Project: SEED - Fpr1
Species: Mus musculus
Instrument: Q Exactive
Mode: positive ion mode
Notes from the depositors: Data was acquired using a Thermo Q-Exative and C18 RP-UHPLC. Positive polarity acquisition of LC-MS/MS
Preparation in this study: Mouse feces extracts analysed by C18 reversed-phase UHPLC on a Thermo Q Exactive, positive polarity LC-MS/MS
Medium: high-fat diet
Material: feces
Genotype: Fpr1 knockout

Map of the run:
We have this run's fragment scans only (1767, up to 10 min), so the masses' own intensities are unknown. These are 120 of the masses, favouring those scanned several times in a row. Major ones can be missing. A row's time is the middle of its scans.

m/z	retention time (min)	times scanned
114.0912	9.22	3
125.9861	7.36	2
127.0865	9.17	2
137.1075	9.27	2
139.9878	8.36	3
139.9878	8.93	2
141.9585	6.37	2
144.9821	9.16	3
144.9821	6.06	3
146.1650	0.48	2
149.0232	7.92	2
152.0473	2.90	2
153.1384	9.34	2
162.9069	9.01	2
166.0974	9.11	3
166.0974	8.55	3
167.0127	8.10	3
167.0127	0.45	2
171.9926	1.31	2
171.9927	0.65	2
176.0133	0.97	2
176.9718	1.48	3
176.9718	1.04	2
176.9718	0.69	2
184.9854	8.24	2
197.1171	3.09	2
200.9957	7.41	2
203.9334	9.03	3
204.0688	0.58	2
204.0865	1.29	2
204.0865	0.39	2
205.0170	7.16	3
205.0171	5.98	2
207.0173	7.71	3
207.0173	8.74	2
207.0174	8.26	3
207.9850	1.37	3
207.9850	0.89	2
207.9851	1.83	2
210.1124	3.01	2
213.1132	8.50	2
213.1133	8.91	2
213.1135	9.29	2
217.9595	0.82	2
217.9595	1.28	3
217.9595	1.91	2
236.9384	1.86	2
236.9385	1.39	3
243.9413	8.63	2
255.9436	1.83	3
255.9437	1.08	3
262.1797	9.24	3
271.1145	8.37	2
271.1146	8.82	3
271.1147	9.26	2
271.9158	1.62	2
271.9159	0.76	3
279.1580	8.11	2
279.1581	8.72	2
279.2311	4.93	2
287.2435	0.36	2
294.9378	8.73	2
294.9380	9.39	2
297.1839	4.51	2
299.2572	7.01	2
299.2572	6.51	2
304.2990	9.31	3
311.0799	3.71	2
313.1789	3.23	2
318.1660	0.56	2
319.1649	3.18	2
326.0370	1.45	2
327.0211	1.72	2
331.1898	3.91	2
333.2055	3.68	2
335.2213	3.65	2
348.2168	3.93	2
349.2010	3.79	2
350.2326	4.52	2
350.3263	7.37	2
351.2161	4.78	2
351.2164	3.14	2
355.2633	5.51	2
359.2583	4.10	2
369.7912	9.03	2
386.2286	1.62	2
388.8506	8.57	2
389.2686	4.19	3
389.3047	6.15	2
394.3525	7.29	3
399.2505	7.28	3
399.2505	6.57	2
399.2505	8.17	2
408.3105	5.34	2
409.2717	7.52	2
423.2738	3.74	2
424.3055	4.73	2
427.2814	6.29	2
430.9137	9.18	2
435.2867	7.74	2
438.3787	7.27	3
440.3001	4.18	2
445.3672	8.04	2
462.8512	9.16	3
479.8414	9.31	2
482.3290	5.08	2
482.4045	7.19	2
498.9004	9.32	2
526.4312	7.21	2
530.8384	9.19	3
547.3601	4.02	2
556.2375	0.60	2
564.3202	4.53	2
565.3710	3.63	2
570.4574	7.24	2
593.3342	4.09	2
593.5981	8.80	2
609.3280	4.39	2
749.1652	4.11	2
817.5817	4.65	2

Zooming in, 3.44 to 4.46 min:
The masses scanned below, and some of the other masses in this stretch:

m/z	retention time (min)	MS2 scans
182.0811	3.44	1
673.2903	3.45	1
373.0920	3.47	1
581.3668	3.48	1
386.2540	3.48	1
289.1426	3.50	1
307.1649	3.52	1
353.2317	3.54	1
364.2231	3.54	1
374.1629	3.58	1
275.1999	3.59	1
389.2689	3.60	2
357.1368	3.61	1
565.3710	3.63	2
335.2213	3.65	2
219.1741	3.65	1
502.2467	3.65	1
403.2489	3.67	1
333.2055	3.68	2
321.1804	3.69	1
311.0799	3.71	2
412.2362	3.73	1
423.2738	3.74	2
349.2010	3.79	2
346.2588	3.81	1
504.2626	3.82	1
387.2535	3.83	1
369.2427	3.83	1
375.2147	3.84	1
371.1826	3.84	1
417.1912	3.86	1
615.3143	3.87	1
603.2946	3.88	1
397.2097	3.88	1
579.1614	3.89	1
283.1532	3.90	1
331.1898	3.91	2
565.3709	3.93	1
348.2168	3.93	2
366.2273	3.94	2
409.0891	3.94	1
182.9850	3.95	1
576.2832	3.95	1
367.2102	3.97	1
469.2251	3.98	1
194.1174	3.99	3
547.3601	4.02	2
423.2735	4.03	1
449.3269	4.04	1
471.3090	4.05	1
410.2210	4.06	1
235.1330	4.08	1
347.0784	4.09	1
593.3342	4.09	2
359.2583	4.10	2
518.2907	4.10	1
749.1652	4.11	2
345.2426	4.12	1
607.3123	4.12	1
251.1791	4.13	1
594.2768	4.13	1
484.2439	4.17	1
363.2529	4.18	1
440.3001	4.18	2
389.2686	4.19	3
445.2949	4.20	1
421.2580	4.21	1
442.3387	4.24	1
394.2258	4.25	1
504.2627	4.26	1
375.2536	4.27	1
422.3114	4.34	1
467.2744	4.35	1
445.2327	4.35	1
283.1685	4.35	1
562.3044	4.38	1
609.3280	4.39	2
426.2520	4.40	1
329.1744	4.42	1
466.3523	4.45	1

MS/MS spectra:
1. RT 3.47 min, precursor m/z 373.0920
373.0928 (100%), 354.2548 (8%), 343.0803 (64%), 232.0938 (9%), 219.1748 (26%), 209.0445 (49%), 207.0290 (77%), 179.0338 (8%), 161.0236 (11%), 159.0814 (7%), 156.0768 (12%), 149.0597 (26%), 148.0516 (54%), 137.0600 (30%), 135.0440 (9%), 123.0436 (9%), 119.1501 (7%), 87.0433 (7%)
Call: Ion C19H17O8+, likely [M+H]+ of C19H16O8; structure open. Likely class: Coumarinolignans.
Fragment ions:
- 373.0928 precursor
- 343.0803 C18H15O7+
- 209.0445 C10H9O5+
- 207.0290 C10H7O5+
- 179.0338 C9H7O4+
- 161.0236 C9H5O3+
- 159.0814 C11H11O+
- 149.0597 C9H9O2+
- 148.0516 C9H8O2+•
- 137.0600 C8H9O2+
- 135.0440 C8H7O2+
- 123.0436 C7H7O2+
- 87.0433 C4H7O2+
Possible structures for C19H16O8 [M+H]+ (probability):
- COc1c2c(cc3ccc(=O)oc13)OC(c1ccc(O)c(O)c1)C(CO)O2: 14%
- COc1cc2ccc(=O)oc2c2c1OC(c1ccc(O)c(O)c1)C(CO)O2 (in silico): 5%
- COc1cc2ccc(=O)oc2c2c1OC(CO)C(c1ccc(O)c(O)c1)O2 (in silico): 3%
- something else: 78%

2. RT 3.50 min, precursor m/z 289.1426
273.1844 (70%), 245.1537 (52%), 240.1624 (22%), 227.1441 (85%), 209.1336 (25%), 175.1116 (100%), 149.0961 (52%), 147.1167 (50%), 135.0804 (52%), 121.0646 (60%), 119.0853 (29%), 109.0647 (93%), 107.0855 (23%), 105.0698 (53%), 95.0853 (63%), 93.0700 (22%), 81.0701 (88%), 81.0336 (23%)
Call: Ion formula probably C17H21O4+.
Fragment ions:
- 245.1537 C16H21O2+
- 175.1116 C12H15O+
- 149.0961 C10H13O+
- 147.1167 C11H15+
- 135.0804 C9H11O+
- 121.0646 C8H9O+
- 119.0853 C9H11+
- 109.0647 C7H9O+
- 107.0855 C8H11+
- 105.0698 C8H9+
- 95.0853 C7H11+
- 93.0700 C7H9+
- 81.0701 C6H9+
- 81.0336 C5H5O+

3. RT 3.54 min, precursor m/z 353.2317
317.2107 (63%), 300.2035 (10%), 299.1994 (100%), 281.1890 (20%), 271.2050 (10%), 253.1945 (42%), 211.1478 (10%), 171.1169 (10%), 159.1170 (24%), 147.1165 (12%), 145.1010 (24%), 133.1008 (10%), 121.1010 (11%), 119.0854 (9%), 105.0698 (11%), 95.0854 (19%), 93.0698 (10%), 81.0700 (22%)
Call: Level 3: related to the [M+H]+ ion of 3-alpha-7-beta-12-keto, CC(CCC(=O)O)C1CCC2C3C(O)CC4CC(O)CCC4(C)C3CC(=O)C12C, with -C4H6 (-54.0470 Da). 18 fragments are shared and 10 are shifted. So [M+H]+ of C20H32O5. The scaffold is a hypothesis.
Fragment ions:
- 317.2107 C20H29O3+
- 299.1994 C20H27O2+
- 281.1890 C20H25O+
- 271.2050 C19H27O+
- 253.1945 C19H25+
- 171.1169 C13H15+
- 159.1170 C12H15+
- 147.1165 C11H15+
- 145.1010 C11H13+
- 133.1008 C10H13+
- 121.1010 C9H13+
- 119.0854 C9H11+
- 105.0698 C8H9+
- 95.0854 C7H11+
- 93.0698 C7H9+
- 81.0700 C6H9+

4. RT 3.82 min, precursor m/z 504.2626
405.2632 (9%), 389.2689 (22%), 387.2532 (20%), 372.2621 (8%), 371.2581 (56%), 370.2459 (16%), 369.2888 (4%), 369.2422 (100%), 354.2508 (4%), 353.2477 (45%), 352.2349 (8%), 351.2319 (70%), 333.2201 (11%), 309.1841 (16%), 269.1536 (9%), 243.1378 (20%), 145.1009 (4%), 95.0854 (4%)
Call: Ion formula probably C24H42NO8S+. A better scan would help confirm this.

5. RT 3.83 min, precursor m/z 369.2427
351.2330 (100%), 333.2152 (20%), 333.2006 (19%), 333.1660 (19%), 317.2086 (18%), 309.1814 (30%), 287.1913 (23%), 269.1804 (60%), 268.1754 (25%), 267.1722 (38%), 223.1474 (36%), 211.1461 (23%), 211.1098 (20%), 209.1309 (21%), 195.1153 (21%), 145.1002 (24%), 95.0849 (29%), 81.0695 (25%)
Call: The ion is C24H33O3+. A better scan would help confirm this.

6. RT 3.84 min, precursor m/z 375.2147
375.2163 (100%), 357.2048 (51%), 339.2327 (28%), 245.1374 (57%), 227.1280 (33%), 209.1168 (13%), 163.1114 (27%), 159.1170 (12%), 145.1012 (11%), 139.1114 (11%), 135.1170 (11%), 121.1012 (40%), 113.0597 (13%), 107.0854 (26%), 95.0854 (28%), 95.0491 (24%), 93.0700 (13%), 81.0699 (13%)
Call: Ion C20H32NaO5+, likely [M+Na]+ of C20H32O5; structure open. A better scan would help confirm this.
Fragment ions:
- 375.2163 precursor
- 357.2048 C20H30NaO4+
- 245.1374 C12H21O5+
- 227.1280 C12H19O4+
- 209.1168 C12H17O3+
- 163.1114 C11H15O+
- 159.1170 C12H15+
- 145.1012 C11H13+
- 139.1114 C9H15O+
- 135.1170 C10H15+
- 121.1012 C9H13+
- 113.0597 C6H9O2+
- 107.0854 C8H11+
- 95.0854 C7H11+
- 95.0491 C6H7O+
- 93.0700 C7H9+
- 81.0699 C6H9+
Possible structures for C20H32O5 [M+Na]+ (probability):
- Prostaglandin H2, CCCCCC(O)C=CC1C2CC(OO2)C1CC=CCCCC(=O)O: 29%
- Grayanotoxin II, C=C1C2CCC3C(O)C2(CC(O)C2(O)C1CC(O)C2(C)C)CC3(C)O: 5%
- CC(C)C1CC2C3(C)CC4(O)OC(C5C(C)C(O)CC53O)C2(O)C14C: 3%
- something else: 63%

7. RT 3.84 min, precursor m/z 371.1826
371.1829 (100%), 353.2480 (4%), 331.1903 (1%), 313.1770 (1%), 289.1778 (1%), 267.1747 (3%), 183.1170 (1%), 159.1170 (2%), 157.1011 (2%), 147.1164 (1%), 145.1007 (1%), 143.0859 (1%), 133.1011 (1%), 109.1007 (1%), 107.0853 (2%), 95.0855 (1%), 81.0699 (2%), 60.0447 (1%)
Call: Ion formula probably C20H28NaO5+.
Fragment ions:
- 371.1829 precursor
- 331.1903 C20H27O4+
- 313.1770 C18H26NaO3+
- 289.1778 C16H26NaO3+
- 267.1747 C19H23O+
- 183.1170 C14H15+
- 159.1170 C12H15+
- 157.1011 C12H13+
- 147.1164 C11H15+
- 145.1007 C11H13+
- 143.0859 C11H11+
- 133.1011 C10H13+
- 109.1007 C8H13+
- 107.0853 C8H11+
- 95.0855 C7H11+
- 81.0699 C6H9+

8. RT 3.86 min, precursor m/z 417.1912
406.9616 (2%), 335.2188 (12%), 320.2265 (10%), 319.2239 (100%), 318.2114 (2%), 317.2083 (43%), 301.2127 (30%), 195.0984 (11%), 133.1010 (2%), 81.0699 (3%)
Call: Ion formula probably C18H34NaO7S+.
Fragment ions:
- 335.2188 C18H32NaO4+
- 319.2239 C18H32NaO3+
- 195.0984 C9H16NaO3+
Possible structures for C18H34O7S [M+Na]+ (probability):
- 8-(3-octyloxiran-2-yl)-8-sulfooctaneperoxoic acid, CCCCCCCCC1OC1C(CCCCCCC(=O)OO)S(=O)(=O)O: 8%
- 9-(3-heptyloxiran-2-yl)-9-sulfononaneperoxoic acid, CCCCCCCC1OC1C(CCCCCCCC(=O)OO)S(=O)(=O)O: 7%
- 10-hydroxy-11-(3-pentyloxiran-2-yl)-9-sulfoundecanoic acid, CCCCCC1OC1CC(O)C(CCCCCCCC(=O)O)S(=O)(=O)O: 6%
- something else: 79%

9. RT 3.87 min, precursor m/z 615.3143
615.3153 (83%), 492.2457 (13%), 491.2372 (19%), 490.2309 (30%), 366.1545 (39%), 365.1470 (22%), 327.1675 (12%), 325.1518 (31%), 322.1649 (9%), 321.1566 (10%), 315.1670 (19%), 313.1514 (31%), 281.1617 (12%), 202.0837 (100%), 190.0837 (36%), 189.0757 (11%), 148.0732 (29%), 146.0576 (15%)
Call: Tentatively Urobilinogen, CCC1=C(C)C(Cc2[nH]c(Cc3[nH]c(CC4NC(=O)C(C)=C4CC)c(C)c3CCC(=O)O)c(CCC(=O)O)c2C)NC1=O (C33H44N4O6, [M+Na]+).
Fragment ions:
- 615.3153 precursor
- 492.2457 C26H35N3NaO5+
- 491.2372 C26H34N3NaO5+•
- 490.2309 C26H33N3NaO5+
- 322.1649 C17H24NO5+
- 202.0837 C10H13NNaO2+
- 190.0837 C9H13NNaO2+
- 189.0757 C8H13O5+
- 148.0732 C7H11NNaO+
- 146.0576 C7H9NNaO+
Possible structures for C33H44N4O6 [M+Na]+ (probability):
- Urobilinogen, CCC1=C(C)C(Cc2[nH]c(Cc3[nH]c(CC4NC(=O)C(C)=C4CC)c(C)c3CCC(=O)O)c(CCC(=O)O)c2C)NC1=O: 64%
- CCC1=C(C)C(Cc2[nH]c(Cc3[nH]c(CC4NC(=O)C(CC)=C4C)c(C)c3CCC(=O)O)c(CCC(=O)O)c2C)NC1=O: 4%
- something else: 32%

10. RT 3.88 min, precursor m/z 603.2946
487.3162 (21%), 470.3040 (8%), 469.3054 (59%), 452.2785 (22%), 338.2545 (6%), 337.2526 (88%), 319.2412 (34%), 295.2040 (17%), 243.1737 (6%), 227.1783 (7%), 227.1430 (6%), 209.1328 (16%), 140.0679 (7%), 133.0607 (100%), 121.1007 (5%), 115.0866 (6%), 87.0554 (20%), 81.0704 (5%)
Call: Ion C28H47N2O10S+, likely [M+H]+ of C28H46N2O10S; structure open. Likely class: Steroids and steroid derivatives.
Fragment ions:
- 295.2040 C13H31N2O3S+
- 243.1737 C17H23O+
- 227.1430 C16H19O+
- 209.1328 C16H17+
- 133.0607 C4H9N2O3+
- 121.1007 C9H13+
- 115.0866 C5H11N2O+
- 87.0554 C3H7N2O+
- 81.0704 C6H9+
Possible structures for C28H46N2O10S [M+H]+ (probability):
- CC(CCC(=O)NC(CC(N)=O)C(=O)O)C1CCC2C3C(O)CC4CC(OS(=O)(=O)O)CCC4(C)C3CC(O)C12C (in silico): 12%
- CC(CCC(=O)NC(CC(N)=O)C(=O)O)C1CCC2C3C(OS(=O)(=O)O)CC4CC(O)CCC4(C)C3CC(O)C12C (in silico): 3%
- something else: 85%

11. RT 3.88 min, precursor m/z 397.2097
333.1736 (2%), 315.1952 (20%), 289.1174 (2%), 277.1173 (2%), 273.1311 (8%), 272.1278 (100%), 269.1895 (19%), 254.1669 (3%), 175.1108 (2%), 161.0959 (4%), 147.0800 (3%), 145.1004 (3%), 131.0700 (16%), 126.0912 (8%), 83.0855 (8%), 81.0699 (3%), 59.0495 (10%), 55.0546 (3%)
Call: Fragments with one fitting formula: 131.0700 C6H11O3+, 126.0912 C7H12NO+, 83.0855 C6H11+, 59.0495 C3H7O+. No confident formula. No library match.

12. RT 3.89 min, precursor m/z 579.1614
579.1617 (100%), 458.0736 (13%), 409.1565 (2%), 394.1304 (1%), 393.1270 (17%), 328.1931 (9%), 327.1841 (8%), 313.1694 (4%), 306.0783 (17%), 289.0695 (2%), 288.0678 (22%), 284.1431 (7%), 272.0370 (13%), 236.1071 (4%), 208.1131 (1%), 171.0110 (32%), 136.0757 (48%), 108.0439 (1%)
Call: The ion is C30H31N2O6S2+. Likely class: Benzene and substituted derivatives.
Fragment ions:
- 579.1617 precursor
- 458.0736 C22H20NO6S2+
- 409.1565 C23H25N2O3S+
- 393.1270 C22H21N2O3S+
- 328.1931 C23H24N2+•
- 327.1841 C20H25NO3+•
- 313.1694 C22H21N2+
- 284.1431 C21H18N+
- 272.0370 C14H10NO3S+
- 236.1071 C16H14NO+
- 171.0110 C7H7O3S+
- 136.0757 C8H10NO+

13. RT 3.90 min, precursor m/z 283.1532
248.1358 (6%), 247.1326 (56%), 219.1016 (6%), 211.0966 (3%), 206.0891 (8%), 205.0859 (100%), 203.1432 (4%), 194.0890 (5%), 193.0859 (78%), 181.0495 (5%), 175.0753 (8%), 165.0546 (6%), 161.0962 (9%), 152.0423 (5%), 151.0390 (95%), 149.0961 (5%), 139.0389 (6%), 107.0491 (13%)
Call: Ion C15H23O5+, likely [M+H]+ of C15H22O5; structure open.
Fragment ions:
- 247.1326 C15H19O3+
- 219.1016 C13H15O3+
- 205.0859 C12H13O3+
- 203.1432 C14H19O+
- 193.0859 C11H13O3+
- 181.0495 C9H9O4+
- 165.0546 C9H9O3+
- 161.0962 C11H13O+
- 151.0390 C8H7O3+
- 149.0961 C10H13O+
- 139.0389 C7H7O3+
- 107.0491 C7H7O+

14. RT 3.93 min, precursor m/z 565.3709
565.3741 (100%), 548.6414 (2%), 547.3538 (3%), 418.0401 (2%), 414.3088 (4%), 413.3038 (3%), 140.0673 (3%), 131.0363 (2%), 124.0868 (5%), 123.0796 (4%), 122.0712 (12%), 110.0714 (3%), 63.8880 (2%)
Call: Fragments with one fitting formula: 124.0868 C6H10N3+, 122.0712 C6H8N3+, 110.0714 C5H8N3+. Possible markers: 110.0714 (histidine immonium). No confident formula. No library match.

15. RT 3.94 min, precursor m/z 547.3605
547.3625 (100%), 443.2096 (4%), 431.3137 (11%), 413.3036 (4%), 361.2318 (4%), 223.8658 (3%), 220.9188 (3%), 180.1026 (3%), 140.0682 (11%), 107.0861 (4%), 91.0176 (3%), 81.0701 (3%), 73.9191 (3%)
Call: Ion formula probably C30H52NaO7+. A better scan would help confirm this.

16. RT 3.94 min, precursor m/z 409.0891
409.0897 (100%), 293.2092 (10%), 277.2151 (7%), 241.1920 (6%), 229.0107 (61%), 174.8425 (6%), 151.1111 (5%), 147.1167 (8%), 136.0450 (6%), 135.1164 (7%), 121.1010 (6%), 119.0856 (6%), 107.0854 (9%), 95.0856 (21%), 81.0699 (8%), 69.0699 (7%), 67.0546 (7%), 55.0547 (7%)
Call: Ion formula probably C20H18NaO8+.
Fragment ions:
- 409.0897 precursor
- 229.0107 C10H6NaO5+
- 121.1010 C9H13+
- 119.0856 C9H11+
- 107.0854 C8H11+
- 95.0856 C7H11+
- 81.0699 C6H9+
- 69.0699 C5H9+
- 67.0546 C5H7+
- 55.0547 C4H7+
Possible structures for C20H18O8 [M+Na]+ (probability):
- Cleomiscosin A, COc1cc(C2Oc3c(OC)cc4ccc(=O)oc4c3OC2CO)ccc1O: 18%
- Cleomiscosin B, COc1cc(C2Oc3c(c(OC)cc4ccc(=O)oc34)OC2CO)ccc1O: 7%
- COc1cc(C2Oc3c(c(OC)cc4ccc(=O)oc34)OC2OC)ccc1O: 4%
- COc1cc(C2Oc3c(c(CO)cc4ccc(=O)oc34)OC2CO)ccc1O: 3%
- something else: 68%

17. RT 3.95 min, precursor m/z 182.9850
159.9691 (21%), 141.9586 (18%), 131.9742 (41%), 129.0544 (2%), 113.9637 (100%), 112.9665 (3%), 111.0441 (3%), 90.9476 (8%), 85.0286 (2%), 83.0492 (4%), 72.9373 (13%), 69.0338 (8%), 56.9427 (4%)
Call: Reads as inorganic or metal-containing ion.

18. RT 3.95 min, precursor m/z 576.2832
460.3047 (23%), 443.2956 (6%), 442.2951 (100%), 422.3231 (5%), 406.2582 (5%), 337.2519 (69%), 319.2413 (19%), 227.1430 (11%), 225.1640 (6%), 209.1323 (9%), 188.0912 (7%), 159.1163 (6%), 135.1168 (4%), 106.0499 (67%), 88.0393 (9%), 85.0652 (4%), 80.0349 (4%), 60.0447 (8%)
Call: Ion C27H46NO10S+, likely [M+H]+ of C27H45NO10S; structure open. Likely class: Steroids and steroid derivatives.
Fragment ions:
- 406.2582 C23H36NO5+
- 337.2519 C24H33O+
- 319.2413 C24H31+
- 227.1430 C16H19O+
- 225.1640 C17H21+
- 209.1323 C16H17+
- 188.0912 C8H14NO4+
- 159.1163 C12H15+
- 135.1168 C10H15+
- 106.0499 C3H8NO3+
- 88.0393 C3H6NO2+
- 85.0652 C5H9O+
- 60.0447 C2H6NO+
Possible structures for C27H45NO10S [M+H]+ (probability):
- CC(CCC(=O)NC(CO)C(=O)O)C1CCC2C3C(O)CC4CC(OS(=O)(=O)O)CCC4(C)C3CC(O)C12C (in silico): 7%
- CC(CCC(=O)NC(CO)C(=O)O)C1CCC2C3C(OS(=O)(=O)O)CC4CC(O)CCC4(C)C3CC(O)C12C (in silico): 3%
- something else: 90%

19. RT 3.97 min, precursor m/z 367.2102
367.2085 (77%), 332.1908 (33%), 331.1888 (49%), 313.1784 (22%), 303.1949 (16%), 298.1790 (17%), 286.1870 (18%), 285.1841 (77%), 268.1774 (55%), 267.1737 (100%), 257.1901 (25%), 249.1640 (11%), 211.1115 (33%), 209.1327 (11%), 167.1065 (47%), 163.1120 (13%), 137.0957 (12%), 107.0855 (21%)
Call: Neutral losses: 2 H2O to 331.1888, 3 H2O to 313.1784, CH2O2 + H2O to 303.1949. Fragments with one fitting formula: 163.1120 C11H15O+, 107.0855 C8H11+. No confident formula. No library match.

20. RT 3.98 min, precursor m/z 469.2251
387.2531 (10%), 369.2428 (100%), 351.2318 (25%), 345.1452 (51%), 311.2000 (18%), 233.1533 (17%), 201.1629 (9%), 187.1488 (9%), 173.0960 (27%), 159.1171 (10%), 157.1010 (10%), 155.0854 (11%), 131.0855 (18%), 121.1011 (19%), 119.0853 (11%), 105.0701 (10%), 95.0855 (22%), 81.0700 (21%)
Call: Ion formula probably C24H37O7S+. This ion alone may not settle the call.
Fragment ions:
- 387.2531 C24H35O4+
- 369.2428 C24H33O3+
- 311.2000 C21H27O2+
- 233.1533 C15H21O2+
- 201.1629 C15H21+
- 187.1488 C14H19+
- 173.0960 C12H13O+
- 159.1171 C12H15+
- 157.1010 C12H13+
- 155.0854 C12H11+
- 131.0855 C10H11+
- 121.1011 C9H13+
- 119.0853 C9H11+
- 105.0701 C8H9+
- 95.0855 C7H11+
- 81.0700 C6H9+

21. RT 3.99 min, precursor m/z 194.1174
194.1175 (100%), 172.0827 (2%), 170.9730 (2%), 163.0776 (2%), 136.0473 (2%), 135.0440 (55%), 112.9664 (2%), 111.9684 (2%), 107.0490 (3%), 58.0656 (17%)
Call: Tentatively (4-carboxyphenyl)methyl-trimethylazanium, C[N+](C)(C)Cc1ccc(C(=O)O)cc1 (C11H16NO2, [M]+).
Fragment ions:
- 194.1175 precursor
- 135.0440 C8H7O2+
- 107.0490 C7H7O+
- 58.0656 C3H8N+
Possible structures for C11H16NO2 [M]+ (probability):
- (4-carboxyphenyl)methyl-trimethylazanium, C[N+](C)(C)Cc1ccc(C(=O)O)cc1: 57%
- (3-carboxyphenyl)methyl-trimethylazanium, C[N+](C)(C)Cc1cccc(C(=O)O)c1: 6%
- something else: 37%

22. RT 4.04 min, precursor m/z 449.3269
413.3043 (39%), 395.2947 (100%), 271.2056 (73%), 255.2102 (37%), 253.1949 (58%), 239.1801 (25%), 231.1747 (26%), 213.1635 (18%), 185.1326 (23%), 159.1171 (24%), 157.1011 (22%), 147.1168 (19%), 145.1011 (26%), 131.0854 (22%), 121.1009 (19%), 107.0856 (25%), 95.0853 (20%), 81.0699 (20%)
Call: Level 3: related to the [M+H]+ ion of Latimerol, CC(CCCC(CO)CO)C1CCC2C3C(O)CC4CC(O)CCC4(C)C3CC(O)C12C, with -H4 (-4.0313 Da). 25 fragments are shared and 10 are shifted. So [M+H]+ of C27H44O5. Treat the relationship as a lead only.
Fragment ions:
- 413.3043 C27H41O3+
- 395.2947 C27H39O2+
- 271.2056 C19H27O+
- 255.2102 C19H27+
- 231.1747 C16H23O+
- 213.1635 C16H21+
- 185.1326 C14H17+
- 159.1171 C12H15+
- 157.1011 C12H13+
- 147.1168 C11H15+
- 145.1011 C11H13+
- 131.0854 C10H11+
- 121.1009 C9H13+
- 107.0856 C8H11+
- 95.0853 C7H11+

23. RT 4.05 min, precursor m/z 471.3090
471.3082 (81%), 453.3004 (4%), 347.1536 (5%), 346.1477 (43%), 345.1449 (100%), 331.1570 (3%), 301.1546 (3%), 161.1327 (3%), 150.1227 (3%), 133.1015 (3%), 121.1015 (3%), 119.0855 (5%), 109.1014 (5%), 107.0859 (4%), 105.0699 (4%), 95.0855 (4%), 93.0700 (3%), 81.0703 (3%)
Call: Comes out with scan 22, and the two masses fit one molecule, C27H44O5, as [M+H]+ there and [M+Na]+ here. Going by this scan only: Ion formula probably C29H43O5+. A better scan would help confirm this. Some main peaks are unassigned, so the spectrum may be mixed.

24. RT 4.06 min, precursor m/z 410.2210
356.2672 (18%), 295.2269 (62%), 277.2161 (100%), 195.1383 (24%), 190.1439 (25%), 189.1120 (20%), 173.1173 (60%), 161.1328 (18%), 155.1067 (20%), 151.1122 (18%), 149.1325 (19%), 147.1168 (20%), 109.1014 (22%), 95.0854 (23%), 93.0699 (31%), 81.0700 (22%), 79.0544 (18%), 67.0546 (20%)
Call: The ion is C18H36NO7S+.
Fragment ions:
- 195.1383 C12H19O2+
- 190.1439 C9H20NO3+
- 189.1120 C9H17O4+
- 173.1173 C9H17O3+
- 161.1328 C12H17+
- 155.1067 C9H15O2+
- 151.1122 C10H15O+
- 149.1325 C11H17+
- 147.1168 C11H15+
- 109.1014 C8H13+
- 95.0854 C7H11+
- 93.0699 C7H9+
- 81.0700 C6H9+
- 79.0544 C6H7+
- 67.0546 C5H7+

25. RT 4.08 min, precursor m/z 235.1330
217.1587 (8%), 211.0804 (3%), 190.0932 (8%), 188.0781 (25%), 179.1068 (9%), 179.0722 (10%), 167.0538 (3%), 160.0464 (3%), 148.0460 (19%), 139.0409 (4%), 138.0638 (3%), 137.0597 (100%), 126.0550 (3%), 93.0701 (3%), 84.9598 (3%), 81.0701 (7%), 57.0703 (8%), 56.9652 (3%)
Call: The ion is C14H19O3+.
Fragment ions:
- 179.1068 C11H15O2+
- 137.0597 C8H9O2+
- 81.0701 C6H9+
- 57.0703 C4H9+

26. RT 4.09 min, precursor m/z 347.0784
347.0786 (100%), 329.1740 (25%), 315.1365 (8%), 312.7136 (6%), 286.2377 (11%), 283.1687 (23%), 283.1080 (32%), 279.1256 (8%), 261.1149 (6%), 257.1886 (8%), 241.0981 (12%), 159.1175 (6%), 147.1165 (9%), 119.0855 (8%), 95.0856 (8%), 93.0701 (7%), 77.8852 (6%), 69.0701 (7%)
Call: The ion is C13H16N4NaO4S+. This ion alone may not settle the call.

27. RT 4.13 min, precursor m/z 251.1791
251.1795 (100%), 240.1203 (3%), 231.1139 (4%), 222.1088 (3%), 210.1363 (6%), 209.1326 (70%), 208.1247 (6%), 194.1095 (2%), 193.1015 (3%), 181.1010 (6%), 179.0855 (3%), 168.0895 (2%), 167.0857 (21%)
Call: The ion is C19H23+.
Fragment ions:
- 251.1795 precursor
- 209.1326 C16H17+
- 193.1015 C15H13+
- 181.1010 C14H13+
- 167.0857 C13H11+

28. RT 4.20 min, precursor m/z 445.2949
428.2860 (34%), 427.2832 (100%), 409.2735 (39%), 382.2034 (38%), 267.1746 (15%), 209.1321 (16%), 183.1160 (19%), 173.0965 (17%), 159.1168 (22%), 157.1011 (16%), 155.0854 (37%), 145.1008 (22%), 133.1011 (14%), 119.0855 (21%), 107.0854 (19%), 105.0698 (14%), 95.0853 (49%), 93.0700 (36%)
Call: The ion is C27H41O5+.
Fragment ions:
- 427.2832 C27H39O4+
- 409.2735 C27H37O3+
- 267.1746 C19H23O+
- 209.1321 C16H17+
- 183.1160 C14H15+
- 173.0965 C12H13O+
- 159.1168 C12H15+
- 157.1011 C12H13+
- 155.0854 C12H11+
- 145.1008 C11H13+
- 133.1011 C10H13+
- 119.0855 C9H11+
- 107.0854 C8H11+
- 105.0698 C8H9+
- 95.0853 C7H11+
- 93.0700 C7H9+

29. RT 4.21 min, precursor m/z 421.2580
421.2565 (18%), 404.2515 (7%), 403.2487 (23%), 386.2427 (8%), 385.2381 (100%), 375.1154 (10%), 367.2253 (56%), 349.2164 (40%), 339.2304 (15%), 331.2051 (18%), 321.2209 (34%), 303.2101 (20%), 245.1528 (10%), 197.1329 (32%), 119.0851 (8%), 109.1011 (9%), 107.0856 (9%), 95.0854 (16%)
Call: Ion C24H37O6+, likely [M+H]+ of C24H36O6; structure open. Likely class: Steroids and steroid derivatives.
Fragment ions:
- 421.2565 precursor
- 403.2487 C24H35O5+
- 385.2381 C24H33O4+
- 367.2253 C24H31O3+
- 349.2164 C24H29O2+
- 339.2304 C23H31O2+
- 331.2051 C24H27O+
- 321.2209 C23H29O+
- 303.2101 C23H27+
- 245.1528 C16H21O2+
- 197.1329 C15H17+
- 119.0851 C9H11+
- 109.1011 C8H13+
- 107.0856 C8H11+
- 95.0854 C7H11+

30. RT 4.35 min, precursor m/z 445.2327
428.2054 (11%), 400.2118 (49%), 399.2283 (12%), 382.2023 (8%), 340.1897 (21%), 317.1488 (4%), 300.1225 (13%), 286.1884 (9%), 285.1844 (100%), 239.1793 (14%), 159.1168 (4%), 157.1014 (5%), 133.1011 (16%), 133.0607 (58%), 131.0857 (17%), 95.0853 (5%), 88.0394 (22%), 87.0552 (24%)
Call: Ion C24H33N2O6+, likely [M+H]+ of C24H32N2O6; structure open.
Fragment ions:
- 428.2054 C24H30NO6+
- 400.2118 C23H30NO5+
- 399.2283 C23H31N2O4+
- 382.2023 C23H28NO4+
- 340.1897 C21H26NO3+
- 317.1488 C17H21N2O4+
- 300.1225 C17H18NO4+
- 285.1844 C19H25O2+
- 239.1793 C18H23+
- 157.1014 C12H13+
- 133.1011 C10H13+
- 133.0607 C4H9N2O3+
- 131.0857 C10H11+
- 95.0853 C7H11+
- 88.0394 C3H6NO2+
- 87.0552 C3H7N2O+

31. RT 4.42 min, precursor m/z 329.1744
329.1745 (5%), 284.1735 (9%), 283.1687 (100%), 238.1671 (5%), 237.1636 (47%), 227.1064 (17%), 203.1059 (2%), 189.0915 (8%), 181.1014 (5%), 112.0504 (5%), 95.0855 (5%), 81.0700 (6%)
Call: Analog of Gibberellin A12 (C=C1CC23CC1CCC2C1(C)CCCC(C)(C(=O)O)C1C3C(=O)O); mass difference -4.0313, -H4. 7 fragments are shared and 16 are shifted. That gives C20H24O4 ([M+H]+). The formula is firmer than the structure.
Fragment ions:
- 329.1745 precursor
- 283.1687 C19H23O2+
- 237.1636 C18H21+
- 227.1064 C15H15O2+
- 189.0915 C12H13O2+
- 181.1014 C14H13+
- 95.0855 C7H11+
- 81.0700 C6H9+

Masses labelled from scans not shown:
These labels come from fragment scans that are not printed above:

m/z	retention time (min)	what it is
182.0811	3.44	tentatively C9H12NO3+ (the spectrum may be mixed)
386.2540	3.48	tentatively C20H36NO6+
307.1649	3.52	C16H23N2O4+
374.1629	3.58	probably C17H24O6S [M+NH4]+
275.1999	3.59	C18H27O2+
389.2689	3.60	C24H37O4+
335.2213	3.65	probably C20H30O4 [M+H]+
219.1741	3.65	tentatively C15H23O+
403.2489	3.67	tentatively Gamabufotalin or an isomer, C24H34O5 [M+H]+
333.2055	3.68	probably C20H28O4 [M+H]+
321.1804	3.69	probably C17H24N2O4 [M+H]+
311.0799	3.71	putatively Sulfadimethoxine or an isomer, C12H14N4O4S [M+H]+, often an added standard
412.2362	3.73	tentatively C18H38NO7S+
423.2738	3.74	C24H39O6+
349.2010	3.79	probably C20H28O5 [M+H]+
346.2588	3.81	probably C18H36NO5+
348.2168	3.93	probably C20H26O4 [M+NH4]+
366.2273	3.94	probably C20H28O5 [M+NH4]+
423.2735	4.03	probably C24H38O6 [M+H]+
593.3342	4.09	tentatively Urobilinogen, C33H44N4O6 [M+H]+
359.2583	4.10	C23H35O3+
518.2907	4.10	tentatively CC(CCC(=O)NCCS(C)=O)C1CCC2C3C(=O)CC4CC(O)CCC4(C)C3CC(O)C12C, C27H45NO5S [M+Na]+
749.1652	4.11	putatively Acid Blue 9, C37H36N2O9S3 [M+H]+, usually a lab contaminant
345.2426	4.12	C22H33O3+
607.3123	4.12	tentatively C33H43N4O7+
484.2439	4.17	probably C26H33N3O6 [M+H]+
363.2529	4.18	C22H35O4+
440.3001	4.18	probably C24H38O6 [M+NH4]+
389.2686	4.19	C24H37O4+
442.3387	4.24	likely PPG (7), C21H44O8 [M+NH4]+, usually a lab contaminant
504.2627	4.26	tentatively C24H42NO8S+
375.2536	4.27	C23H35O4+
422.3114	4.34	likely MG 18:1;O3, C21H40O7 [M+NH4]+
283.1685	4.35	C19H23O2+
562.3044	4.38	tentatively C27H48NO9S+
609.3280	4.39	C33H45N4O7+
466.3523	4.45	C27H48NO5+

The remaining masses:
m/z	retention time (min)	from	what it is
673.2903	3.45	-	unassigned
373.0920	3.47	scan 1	probably C19H16O8 [M+H]+
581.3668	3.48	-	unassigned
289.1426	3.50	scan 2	tentatively C17H21O4+
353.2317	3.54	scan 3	probably C20H32O5 [M+H]+
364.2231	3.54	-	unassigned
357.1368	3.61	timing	probably [M+H]+ of the molecule that gives 374.1629 (C17H24O6S)
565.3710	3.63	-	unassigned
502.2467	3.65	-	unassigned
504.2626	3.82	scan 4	tentatively C24H42NO8S+
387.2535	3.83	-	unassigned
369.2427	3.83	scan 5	probably C24H33O3+
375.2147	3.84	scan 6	probably C20H32O5 [M+Na]+
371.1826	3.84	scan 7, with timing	probably [M+Na]+ of the molecule that gives 349.2010 (C20H28O5)
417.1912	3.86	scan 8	tentatively C18H34NaO7S+
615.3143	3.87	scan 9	tentatively Urobilinogen, C33H44N4O6 [M+Na]+
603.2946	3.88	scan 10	probably C28H46N2O10S [M+H]+
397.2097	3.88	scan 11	unassigned
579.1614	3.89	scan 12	C30H31N2O6S2+
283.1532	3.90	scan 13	probably C15H22O5 [M+H]+
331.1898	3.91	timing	probably [M+H-H2O]+ of the molecule that gives 366.2273 (C20H28O5)
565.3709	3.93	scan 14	unassigned
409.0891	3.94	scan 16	tentatively C20H18NaO8+
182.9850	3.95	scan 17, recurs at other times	probably an inorganic or metal-containing ion (perhaps background, or a peak's tail)
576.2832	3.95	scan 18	probably C27H45NO10S [M+H]+
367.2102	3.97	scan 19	unassigned
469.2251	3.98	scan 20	tentatively C24H37O7S+
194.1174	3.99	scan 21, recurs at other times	tentatively (4-carboxyphenyl)methyl-trimethylazanium, C11H16NO2 [M]+, usually a lab contaminant (perhaps background, or a peak's tail)
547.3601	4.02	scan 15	tentatively C30H52NaO7+
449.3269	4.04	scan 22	probably C27H44O5 [M+H]+
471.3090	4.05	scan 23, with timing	tentatively C29H43O5+ (the spectrum may be mixed), though it may just be [M+Na]+ of the molecule that gives 449.3269 (C27H44O5)
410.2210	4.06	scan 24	C18H36NO7S+
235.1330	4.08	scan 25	C14H19O3+
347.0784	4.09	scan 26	probably C13H16N4NaO4S+
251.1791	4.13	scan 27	C19H23+
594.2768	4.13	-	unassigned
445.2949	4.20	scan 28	C27H41O5+
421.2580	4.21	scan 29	probably C24H36O6 [M+H]+
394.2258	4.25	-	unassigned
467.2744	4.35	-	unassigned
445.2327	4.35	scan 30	probably C24H32N2O6 [M+H]+
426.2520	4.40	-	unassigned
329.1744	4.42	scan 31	probably C20H24O4 [M+H]+

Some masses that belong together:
- At 3.58 min, 2 masses probably come from one molecule, C17H24O6S: 374.1629 [M+NH4]+ and 357.1368 [M+H]+.
- At 3.79 min, 2 masses probably come from one molecule, C20H28O5: 349.2010 [M+H]+ and 371.1826 [M+Na]+.
- At 3.94 min, 2 masses probably come from one molecule, C20H28O5: 366.2273 [M+NH4]+ and 331.1898 [M+H-H2O]+.